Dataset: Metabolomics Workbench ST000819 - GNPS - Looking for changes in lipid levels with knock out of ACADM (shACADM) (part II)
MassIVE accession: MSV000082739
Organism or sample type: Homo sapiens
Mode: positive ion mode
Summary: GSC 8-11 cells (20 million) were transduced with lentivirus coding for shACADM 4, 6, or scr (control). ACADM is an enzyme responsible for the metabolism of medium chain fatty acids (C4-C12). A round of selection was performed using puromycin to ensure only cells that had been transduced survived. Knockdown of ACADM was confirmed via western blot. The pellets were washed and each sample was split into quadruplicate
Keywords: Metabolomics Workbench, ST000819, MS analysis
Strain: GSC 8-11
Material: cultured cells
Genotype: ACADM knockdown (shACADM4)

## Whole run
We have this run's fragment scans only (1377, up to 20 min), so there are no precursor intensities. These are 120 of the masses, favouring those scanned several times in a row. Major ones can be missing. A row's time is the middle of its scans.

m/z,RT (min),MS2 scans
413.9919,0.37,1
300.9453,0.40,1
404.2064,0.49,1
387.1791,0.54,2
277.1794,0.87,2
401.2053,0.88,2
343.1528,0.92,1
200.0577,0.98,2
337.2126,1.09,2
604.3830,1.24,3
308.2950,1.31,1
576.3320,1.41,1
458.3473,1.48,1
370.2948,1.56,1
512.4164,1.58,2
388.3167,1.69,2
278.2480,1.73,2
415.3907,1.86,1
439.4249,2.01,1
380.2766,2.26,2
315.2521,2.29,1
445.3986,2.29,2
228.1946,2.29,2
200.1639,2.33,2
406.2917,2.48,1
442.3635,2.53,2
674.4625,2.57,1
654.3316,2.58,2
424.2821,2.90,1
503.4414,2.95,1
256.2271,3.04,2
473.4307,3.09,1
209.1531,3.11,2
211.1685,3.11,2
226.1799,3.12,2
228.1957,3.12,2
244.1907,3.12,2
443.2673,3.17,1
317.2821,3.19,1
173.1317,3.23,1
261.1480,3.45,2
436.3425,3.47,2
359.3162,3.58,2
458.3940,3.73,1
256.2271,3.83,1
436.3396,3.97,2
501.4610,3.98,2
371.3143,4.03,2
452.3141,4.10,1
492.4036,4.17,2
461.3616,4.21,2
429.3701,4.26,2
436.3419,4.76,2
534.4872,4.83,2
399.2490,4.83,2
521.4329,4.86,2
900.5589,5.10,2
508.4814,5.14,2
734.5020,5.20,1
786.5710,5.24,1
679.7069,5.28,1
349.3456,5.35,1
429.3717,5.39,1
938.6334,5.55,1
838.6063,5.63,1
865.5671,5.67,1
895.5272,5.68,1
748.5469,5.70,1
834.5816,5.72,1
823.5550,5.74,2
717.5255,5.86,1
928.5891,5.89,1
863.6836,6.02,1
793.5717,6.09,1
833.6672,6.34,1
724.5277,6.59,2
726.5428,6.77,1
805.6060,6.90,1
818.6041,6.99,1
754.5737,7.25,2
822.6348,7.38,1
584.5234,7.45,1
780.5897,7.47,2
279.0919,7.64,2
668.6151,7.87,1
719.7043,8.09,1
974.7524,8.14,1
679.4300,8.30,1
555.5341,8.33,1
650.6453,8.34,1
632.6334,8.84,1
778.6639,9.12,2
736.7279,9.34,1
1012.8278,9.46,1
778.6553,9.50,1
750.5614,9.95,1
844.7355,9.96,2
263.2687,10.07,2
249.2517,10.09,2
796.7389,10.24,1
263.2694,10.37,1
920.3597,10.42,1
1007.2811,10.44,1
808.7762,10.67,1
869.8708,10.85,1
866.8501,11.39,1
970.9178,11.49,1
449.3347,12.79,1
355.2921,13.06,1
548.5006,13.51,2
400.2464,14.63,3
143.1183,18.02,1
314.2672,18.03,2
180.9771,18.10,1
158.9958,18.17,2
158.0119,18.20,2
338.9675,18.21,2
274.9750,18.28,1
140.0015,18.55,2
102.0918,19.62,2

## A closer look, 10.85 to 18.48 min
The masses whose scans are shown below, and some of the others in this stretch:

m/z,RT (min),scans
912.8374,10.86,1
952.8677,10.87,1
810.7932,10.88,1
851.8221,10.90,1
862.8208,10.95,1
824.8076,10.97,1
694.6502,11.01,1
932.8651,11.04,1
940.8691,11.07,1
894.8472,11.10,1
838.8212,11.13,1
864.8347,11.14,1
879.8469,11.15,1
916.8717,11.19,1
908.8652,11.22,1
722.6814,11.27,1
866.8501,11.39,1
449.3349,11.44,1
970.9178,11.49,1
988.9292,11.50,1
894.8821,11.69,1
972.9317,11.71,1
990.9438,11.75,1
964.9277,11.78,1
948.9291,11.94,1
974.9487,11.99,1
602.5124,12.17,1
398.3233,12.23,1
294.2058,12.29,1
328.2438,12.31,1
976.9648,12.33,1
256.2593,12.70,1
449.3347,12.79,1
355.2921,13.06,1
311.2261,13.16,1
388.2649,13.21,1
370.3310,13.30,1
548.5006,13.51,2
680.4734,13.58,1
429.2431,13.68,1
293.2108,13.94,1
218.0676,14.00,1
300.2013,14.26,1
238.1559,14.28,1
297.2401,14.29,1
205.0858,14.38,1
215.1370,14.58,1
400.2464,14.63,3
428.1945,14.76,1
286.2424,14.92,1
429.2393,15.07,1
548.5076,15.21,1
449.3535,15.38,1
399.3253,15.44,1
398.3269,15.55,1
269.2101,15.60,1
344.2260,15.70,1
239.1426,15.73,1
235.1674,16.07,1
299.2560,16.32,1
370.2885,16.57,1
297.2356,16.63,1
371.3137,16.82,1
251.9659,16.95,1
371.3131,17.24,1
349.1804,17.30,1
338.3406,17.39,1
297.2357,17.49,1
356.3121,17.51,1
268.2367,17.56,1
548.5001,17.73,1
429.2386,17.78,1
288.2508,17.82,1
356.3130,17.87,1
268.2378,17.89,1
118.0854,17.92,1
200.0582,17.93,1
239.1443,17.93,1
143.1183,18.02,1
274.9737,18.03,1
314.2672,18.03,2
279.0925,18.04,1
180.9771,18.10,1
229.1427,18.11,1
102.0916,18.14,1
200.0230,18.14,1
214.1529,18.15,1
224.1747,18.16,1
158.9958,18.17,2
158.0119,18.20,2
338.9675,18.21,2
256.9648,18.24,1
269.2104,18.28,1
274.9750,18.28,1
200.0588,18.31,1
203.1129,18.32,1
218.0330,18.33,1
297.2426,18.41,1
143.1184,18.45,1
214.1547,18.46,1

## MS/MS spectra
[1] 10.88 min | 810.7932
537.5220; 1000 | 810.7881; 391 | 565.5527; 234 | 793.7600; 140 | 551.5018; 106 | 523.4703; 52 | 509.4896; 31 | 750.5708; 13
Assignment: Assigned ions: 793.7600 C51H101O5+, 565.5527 C37H73O3+, 537.5220 C35H69O3+. Best ion formula, uncertain: C51H104NO5+.

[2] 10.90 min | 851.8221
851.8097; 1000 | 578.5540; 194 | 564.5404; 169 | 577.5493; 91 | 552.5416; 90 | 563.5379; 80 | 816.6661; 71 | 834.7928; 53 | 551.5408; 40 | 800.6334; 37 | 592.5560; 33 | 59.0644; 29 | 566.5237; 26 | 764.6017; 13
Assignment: Losses from the precursor: NH3 to 834.7928. Best ion formula, uncertain: C53H107N2O5+. Another ion of the same compound would help confirm this.

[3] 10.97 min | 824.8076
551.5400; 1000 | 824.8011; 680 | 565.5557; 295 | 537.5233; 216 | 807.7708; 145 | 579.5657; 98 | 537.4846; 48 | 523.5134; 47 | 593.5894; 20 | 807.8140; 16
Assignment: Best ion formula, uncertain: C52H106NO5+.

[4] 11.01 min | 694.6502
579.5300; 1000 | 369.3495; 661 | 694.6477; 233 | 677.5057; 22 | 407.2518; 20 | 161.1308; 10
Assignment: cholesteryl ester; CE 20:2; C47H80O2; [M+NH4]+. The chain is known only by its carbons and double bonds.

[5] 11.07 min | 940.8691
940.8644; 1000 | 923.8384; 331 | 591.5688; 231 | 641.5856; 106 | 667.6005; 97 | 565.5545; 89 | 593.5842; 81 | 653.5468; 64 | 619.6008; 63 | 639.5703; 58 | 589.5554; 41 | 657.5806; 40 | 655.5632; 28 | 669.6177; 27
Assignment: Best ion formula, uncertain: C61H114NO5+.

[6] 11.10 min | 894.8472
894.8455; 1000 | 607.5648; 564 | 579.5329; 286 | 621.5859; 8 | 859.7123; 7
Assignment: Likely formula C56H108O6 ([M+NH4]+, ion C56H112NO6+). Estimated probability 1.00. Class: Glycerolipids.

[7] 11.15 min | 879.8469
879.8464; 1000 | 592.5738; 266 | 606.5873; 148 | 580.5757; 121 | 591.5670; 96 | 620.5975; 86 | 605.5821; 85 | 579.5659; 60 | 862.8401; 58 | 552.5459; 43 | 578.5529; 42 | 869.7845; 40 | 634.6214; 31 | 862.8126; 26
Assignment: Composition C55H111N2O5+; not identified further. Another ion of the same compound would help confirm this.

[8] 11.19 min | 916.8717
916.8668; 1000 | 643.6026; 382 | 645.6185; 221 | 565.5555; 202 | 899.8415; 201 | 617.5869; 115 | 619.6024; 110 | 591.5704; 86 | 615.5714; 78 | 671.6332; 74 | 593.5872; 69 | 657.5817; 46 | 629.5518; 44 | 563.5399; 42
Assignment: Likely formula C59H110O5 ([M+NH4]+, ion C59H114NO5+). Estimated probability 0.92. Class: Glycerolipids.

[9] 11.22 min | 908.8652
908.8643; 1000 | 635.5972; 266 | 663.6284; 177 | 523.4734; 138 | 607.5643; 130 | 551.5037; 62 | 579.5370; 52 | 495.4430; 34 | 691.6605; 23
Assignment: Lipid: TG 54:0 (C57H110O6, [M+NH4]+).

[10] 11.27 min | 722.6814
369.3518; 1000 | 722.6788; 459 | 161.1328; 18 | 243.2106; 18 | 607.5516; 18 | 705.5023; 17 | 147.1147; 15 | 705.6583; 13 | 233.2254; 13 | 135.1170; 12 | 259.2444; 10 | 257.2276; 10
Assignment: Lipid: CE 22:2 (C49H84O2, [M+NH4]+). Double-bond position and branching are not determined.

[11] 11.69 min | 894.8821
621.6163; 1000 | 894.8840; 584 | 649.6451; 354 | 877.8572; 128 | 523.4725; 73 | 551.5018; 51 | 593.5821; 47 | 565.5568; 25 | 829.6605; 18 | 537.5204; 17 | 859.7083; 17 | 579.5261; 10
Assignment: Fragments: 877.8572 C57H113O5+, 649.6451 C43H85O3+, 621.6163 C41H81O3+. Best ion formula, uncertain: C57H116NO5+.

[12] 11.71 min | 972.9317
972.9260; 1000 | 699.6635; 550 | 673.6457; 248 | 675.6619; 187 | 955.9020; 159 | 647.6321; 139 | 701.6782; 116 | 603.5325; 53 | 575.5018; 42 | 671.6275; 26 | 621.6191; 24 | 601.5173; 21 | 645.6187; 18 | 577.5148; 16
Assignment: Best ion formula, uncertain: C63H122NO5+. Another ion of the same compound would help confirm this. Estimated probability 0.89.

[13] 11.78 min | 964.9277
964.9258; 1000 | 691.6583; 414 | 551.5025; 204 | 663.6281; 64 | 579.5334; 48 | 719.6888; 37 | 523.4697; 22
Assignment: Lipid: TG 58:0 (C61H118O6, [M+NH4]+).

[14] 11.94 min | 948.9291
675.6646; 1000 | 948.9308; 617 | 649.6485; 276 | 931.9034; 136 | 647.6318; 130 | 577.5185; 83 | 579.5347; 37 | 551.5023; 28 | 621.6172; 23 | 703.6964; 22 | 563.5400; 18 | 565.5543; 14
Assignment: Assigned ions: 931.9034 C61H119O5+, 675.6646 C45H87O3+, 649.6485 C43H85O3+. Best ion formula, uncertain: C61H122NO5+.

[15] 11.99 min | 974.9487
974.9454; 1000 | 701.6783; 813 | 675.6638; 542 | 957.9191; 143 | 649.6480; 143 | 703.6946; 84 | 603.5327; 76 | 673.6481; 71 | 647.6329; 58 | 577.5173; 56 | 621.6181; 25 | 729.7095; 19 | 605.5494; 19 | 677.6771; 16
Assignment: Losses from the precursor: NH3 to 957.9191. Best ion formula, uncertain: C63H124NO5+.

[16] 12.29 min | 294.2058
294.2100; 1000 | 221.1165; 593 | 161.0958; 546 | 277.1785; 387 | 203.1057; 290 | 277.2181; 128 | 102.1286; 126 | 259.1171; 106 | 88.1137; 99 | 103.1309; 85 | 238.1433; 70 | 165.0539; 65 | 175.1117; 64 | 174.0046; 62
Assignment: Losses from the precursor: NH3 to 277.1785, C4H8 to 238.1433. Small ions: 102.1286 C6H16N+. Formula candidates: C17H28NO3+, score 0.87. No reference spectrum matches.

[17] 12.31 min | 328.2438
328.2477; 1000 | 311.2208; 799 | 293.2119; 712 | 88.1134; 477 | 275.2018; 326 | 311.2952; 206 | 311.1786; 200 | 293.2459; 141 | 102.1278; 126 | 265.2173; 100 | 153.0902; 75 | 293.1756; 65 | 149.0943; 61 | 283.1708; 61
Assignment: Small ions: 102.1278 C6H16N+. Formula: undetermined. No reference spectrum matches.

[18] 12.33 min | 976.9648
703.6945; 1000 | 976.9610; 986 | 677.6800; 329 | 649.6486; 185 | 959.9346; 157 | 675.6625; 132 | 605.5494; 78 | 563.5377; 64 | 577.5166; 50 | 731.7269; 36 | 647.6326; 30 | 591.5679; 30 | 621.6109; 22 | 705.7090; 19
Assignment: Assigned ions: 703.6945 C47H91O3+, 677.6800 C45H89O3+, 649.6486 C43H85O3+. Best ion formula, uncertain: C63H126NO5+.

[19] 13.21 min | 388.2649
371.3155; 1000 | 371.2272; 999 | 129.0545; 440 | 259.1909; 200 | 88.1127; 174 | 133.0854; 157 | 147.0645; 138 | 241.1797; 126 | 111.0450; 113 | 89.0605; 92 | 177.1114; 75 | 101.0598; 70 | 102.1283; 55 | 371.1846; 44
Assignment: Small ions: 111.0450 C6H7O2+, 102.1283 C6H16N+, 89.0605 C4H9O2+, 88.1127 C5H14N+. Formula: undetermined. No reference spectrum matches.

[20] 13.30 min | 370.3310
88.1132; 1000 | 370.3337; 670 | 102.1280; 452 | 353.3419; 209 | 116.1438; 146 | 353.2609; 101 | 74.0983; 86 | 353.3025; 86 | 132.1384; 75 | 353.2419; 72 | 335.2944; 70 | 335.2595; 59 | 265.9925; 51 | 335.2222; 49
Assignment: Small ions: 132.1384 C7H18NO+, 116.1438 C7H18N+, 102.1280 C6H16N+. Formula: undetermined. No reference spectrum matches.

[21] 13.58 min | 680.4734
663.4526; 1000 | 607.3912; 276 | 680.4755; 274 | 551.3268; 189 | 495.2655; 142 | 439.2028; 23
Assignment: Likely Tris(2,4-di-tert-butylphenyl)phosphate, CC(C)(C)c1ccc(OP(=O)(Oc2ccc(C(C)(C)C)cc2C(C)(C)C)Oc2ccc(C(C)(C)C)cc2C(C)(C)C)c(C(C)(C)C)c1 or a close isomer (C42H63O4P, [M+NH4]+). Estimated probability 0.78.
Structure candidates for C42H63O4P [M+NH4]+, most likely first:
  0.36 Tris(2,4-di-tert-butylphenyl)phosphate, CC(C)(C)c1ccc(OP(=O)(Oc2ccc(C(C)(C)C)cc2C(C)(C)C)Oc2ccc(C(C)(C)C)cc2C(C)(C)C)c(C(C)(C)C)c1
  0.04 tris(3,5-ditert-butylphenyl) phosphate, CC(C)(C)c1cc(OP(=O)(Oc2cc(C(C)(C)C)cc(C(C)(C)C)c2)Oc2cc(C(C)(C)C)cc(C(C)(C)C)c2)cc(C(C)(C)C)c1
  0.60 none of these

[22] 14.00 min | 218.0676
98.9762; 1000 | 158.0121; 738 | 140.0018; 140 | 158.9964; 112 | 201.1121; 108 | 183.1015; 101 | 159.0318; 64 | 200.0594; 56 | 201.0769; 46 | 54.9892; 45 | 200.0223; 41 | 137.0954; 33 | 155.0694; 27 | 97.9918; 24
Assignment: Likely calcium adduct ion: CaC5H17NO4Na+. Estimated probability 0.55.

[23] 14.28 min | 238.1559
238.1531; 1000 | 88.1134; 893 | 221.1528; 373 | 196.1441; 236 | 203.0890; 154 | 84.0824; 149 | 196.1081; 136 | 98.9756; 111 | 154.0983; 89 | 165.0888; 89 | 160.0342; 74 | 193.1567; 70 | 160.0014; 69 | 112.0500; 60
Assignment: Losses from the precursor: C3H6 to 196.1081. Small ions: 112.0500 C4H6N3O+. Formula: undetermined. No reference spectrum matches.

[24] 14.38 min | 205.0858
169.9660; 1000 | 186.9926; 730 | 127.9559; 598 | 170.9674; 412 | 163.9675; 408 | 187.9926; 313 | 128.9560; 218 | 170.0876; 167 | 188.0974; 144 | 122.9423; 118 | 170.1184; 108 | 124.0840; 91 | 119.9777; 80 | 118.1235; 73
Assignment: Small ions: 170.1184 C9H16NO2+. Formula: undetermined. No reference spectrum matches.

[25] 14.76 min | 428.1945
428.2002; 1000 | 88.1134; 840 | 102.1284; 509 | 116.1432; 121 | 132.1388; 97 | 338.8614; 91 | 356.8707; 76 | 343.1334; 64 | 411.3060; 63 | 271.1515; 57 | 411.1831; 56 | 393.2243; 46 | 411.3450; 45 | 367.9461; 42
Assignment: Small ions: 132.1388 C7H18NO+, 116.1432 C7H18N+, 102.1284 C6H16N+. Formula: undetermined. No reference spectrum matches.

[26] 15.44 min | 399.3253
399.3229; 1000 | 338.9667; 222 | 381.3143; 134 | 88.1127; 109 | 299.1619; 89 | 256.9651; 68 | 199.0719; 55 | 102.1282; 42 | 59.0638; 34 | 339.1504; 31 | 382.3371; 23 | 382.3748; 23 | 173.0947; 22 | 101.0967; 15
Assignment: Losses from the precursor: H2O to 381.3143. Best ion formula, uncertain: C27H43O2+.

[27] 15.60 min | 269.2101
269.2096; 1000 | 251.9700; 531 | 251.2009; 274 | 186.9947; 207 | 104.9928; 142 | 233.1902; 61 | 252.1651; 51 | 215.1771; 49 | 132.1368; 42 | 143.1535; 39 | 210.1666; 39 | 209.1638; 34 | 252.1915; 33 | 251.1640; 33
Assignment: Losses from the precursor: H2O to 251.2009, 2 H2O to 233.1902. Formula: undetermined. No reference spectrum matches.

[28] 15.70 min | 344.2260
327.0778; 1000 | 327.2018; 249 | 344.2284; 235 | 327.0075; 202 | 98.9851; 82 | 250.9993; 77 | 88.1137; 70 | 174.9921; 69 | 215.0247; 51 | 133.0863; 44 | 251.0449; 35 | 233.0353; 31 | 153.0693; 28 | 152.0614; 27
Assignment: Best ion formula, uncertain: C14H34NO8+. This spectrum alone may not be enough to confirm it. Some main peaks are unassigned, so the spectrum may be mixed.

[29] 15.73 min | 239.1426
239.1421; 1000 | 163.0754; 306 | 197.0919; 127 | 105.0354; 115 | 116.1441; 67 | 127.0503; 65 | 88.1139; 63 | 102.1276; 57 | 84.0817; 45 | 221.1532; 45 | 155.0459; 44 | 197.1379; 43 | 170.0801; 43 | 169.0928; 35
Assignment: Small ions: 116.1441 C7H18N+, 102.1276 C6H16N+. Formula: undetermined. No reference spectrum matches.

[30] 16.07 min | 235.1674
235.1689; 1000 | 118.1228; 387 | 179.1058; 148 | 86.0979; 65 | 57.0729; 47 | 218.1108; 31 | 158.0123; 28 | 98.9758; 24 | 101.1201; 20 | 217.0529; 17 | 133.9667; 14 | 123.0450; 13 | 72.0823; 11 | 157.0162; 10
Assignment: Losses from the precursor: C4H8 to 179.1058. Formula: undetermined. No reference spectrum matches.

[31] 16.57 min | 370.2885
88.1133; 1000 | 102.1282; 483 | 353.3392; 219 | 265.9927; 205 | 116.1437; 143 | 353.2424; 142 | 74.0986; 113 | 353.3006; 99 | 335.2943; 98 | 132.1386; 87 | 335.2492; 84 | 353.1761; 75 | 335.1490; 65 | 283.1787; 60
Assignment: Small ions: 132.1386 C7H18NO+, 116.1437 C7H18N+, 102.1282 C6H16N+. Formula: undetermined. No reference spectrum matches.

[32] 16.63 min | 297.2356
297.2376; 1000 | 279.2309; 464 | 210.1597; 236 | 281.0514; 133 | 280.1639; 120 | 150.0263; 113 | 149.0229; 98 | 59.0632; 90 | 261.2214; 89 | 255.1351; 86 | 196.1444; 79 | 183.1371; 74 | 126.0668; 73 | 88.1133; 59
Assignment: Formula: undetermined. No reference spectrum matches.

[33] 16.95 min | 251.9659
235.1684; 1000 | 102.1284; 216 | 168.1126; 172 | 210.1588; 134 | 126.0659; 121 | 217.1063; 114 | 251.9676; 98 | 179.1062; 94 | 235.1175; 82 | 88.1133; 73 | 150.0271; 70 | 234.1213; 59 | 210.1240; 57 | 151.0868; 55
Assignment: Formula: undetermined. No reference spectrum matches.

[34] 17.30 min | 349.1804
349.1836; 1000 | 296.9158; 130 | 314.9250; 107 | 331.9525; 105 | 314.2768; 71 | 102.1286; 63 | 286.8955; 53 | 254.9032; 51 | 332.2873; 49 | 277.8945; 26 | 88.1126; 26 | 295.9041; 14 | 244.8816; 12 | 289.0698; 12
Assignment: Small ions: 102.1286 C6H16N+, 88.1126 C5H14N+. Formula: undetermined. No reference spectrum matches.

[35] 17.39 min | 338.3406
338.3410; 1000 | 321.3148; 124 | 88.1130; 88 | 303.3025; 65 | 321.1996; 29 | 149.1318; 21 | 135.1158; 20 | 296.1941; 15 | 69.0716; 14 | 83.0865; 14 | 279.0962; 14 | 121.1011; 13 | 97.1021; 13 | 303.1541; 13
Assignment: Composition C22H44NO+; not identified further. Estimated probability 0.99.

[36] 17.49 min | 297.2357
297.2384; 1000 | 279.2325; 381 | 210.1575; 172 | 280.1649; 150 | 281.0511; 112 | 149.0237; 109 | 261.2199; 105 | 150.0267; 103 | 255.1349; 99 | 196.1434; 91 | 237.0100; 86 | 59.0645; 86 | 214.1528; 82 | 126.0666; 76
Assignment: Formula: undetermined. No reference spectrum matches.

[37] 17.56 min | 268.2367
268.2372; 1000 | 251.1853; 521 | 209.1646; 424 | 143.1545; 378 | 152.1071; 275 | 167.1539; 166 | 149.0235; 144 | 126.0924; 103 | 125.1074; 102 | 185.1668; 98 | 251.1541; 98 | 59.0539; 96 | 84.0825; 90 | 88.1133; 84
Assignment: Small ions: 167.1539 C10H19N2+, 143.1545 C8H19N2+, 125.1074 C7H13N2+. Formula: undetermined. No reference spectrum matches.

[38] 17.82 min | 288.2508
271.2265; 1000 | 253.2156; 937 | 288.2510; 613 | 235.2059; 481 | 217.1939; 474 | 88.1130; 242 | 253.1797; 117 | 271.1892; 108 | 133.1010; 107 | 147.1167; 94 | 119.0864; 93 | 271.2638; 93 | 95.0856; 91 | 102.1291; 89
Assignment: Composition C16H34NO3+; not identified further. Estimated probability 1.00.

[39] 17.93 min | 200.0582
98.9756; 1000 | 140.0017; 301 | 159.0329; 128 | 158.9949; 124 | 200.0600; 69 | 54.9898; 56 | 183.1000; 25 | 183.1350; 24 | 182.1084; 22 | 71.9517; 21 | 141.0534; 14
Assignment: Likely calcium adduct ion: CaC7H14NO3+. Estimated probability 0.58.

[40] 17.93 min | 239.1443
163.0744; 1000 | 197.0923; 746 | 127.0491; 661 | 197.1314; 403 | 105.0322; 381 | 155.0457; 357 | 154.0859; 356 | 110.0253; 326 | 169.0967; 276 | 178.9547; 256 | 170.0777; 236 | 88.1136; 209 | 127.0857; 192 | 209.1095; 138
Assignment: Formula: undetermined. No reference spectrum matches.

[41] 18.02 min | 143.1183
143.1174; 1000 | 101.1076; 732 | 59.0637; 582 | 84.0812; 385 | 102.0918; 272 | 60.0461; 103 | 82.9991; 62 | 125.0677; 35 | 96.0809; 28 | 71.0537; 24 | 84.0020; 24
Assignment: Peaks explained: 102.0918 C5H12NO+, 101.1076 C5H13N2+, 84.0812 C5H10N+. Composition C7H15N2O+; not identified further. Estimated probability 0.97.

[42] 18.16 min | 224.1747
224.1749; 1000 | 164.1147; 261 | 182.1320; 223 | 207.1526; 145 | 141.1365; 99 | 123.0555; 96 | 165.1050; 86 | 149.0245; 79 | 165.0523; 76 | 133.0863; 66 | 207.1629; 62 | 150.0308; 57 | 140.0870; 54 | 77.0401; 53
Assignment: Formula: undetermined. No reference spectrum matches.

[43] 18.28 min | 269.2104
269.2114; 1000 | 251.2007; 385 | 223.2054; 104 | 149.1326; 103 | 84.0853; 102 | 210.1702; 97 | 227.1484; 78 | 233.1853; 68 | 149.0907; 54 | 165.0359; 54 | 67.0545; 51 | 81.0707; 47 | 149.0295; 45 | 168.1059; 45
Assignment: Assigned ions: 251.2007 C16H27O2+, 223.2054 C15H27O+, 149.1326 C11H17+, 81.0707 C6H9+, 67.0545 C5H7+. Composition C16H29O3+; not identified further. Estimated probability 0.98.

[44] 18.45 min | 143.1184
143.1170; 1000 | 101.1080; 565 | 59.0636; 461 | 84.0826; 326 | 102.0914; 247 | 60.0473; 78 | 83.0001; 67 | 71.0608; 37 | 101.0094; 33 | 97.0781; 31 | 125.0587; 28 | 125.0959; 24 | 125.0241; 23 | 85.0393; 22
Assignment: Losses from the precursor: C2H2O to 101.1080. Composition C7H15N2O+; not identified further.

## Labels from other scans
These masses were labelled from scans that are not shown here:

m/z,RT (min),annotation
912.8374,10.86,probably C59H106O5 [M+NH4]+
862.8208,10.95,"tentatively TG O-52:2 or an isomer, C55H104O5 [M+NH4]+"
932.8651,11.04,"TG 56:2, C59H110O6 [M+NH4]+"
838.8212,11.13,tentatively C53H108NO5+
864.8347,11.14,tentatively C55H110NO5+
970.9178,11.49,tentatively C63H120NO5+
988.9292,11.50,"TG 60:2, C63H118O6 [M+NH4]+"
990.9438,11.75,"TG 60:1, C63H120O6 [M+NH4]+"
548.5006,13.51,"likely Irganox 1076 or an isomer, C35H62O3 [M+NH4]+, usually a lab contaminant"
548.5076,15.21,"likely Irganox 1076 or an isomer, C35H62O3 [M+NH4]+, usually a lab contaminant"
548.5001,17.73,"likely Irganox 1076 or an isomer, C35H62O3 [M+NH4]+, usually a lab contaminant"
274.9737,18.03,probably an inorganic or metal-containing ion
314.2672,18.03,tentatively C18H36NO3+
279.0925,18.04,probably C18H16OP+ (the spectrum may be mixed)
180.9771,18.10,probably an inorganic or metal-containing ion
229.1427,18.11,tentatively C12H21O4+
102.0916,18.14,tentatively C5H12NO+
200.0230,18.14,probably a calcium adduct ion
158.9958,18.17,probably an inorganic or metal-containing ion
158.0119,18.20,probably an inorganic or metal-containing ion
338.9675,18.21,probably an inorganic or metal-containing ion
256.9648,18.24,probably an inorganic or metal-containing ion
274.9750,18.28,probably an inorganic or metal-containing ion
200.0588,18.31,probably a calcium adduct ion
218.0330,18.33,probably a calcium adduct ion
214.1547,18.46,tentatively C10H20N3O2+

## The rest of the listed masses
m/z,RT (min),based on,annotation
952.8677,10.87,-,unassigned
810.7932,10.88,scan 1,tentatively C51H104NO5+
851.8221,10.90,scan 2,tentatively C53H107N2O5+
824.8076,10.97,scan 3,tentatively C52H106NO5+
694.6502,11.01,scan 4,"CE 20:2, C47H80O2 [M+NH4]+"
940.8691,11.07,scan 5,tentatively C61H114NO5+
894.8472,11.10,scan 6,probably C56H108O6 [M+NH4]+
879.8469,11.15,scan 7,probably C55H111N2O5+
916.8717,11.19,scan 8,probably C59H110O5 [M+NH4]+
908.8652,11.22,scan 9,"TG 54:0, C57H110O6 [M+NH4]+"
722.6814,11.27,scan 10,"CE 22:2, C49H84O2 [M+NH4]+"
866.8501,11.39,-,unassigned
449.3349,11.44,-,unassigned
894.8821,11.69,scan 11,tentatively C57H116NO5+
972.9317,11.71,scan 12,tentatively C63H122NO5+
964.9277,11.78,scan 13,"TG 58:0, C61H118O6 [M+NH4]+"
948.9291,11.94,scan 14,tentatively C61H122NO5+
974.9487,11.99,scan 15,tentatively C63H124NO5+
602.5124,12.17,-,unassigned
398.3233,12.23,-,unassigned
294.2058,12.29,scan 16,unassigned
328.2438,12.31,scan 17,unassigned
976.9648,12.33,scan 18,tentatively C63H126NO5+
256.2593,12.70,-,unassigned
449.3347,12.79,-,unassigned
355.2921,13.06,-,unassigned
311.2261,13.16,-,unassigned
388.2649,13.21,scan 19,unassigned
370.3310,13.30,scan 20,unassigned
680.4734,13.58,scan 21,"likely Tris(2,4-di-tert-butylphenyl)phosphate or an isomer, C42H63O4P [M+NH4]+, usually a lab contaminant"
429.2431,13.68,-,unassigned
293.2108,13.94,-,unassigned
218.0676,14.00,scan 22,probably a calcium adduct ion
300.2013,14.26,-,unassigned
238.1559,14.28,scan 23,unassigned
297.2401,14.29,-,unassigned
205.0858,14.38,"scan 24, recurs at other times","unassigned (perhaps background, or a peak's tail)"
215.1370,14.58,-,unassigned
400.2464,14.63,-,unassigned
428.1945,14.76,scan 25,unassigned
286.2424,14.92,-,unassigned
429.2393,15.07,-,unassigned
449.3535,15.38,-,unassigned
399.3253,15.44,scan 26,tentatively C27H43O2+
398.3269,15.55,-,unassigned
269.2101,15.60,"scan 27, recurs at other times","unassigned (perhaps background, or a peak's tail)"
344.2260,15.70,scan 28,tentatively C14H34NO8+ (the spectrum may be mixed)
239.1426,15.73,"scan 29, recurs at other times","unassigned (perhaps background, or a peak's tail)"
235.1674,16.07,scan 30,unassigned
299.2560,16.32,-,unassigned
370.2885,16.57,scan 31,unassigned
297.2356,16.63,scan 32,unassigned
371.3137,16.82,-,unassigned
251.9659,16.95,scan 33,unassigned
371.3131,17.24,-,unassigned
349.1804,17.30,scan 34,unassigned
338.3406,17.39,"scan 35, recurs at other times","C22H44NO+ (perhaps background, or a peak's tail)"
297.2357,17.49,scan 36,unassigned
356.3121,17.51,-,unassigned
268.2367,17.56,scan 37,unassigned
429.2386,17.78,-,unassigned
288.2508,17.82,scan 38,C16H34NO3+
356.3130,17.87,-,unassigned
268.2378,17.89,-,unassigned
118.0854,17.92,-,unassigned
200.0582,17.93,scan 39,probably a calcium adduct ion
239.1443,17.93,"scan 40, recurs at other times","unassigned (perhaps background, or a peak's tail)"
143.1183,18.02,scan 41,C7H15N2O+
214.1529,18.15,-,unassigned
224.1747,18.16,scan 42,unassigned
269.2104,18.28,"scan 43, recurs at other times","C16H29O3+ (perhaps background, or a peak's tail)"
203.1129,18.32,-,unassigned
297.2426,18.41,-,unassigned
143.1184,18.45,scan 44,probably C7H15N2O+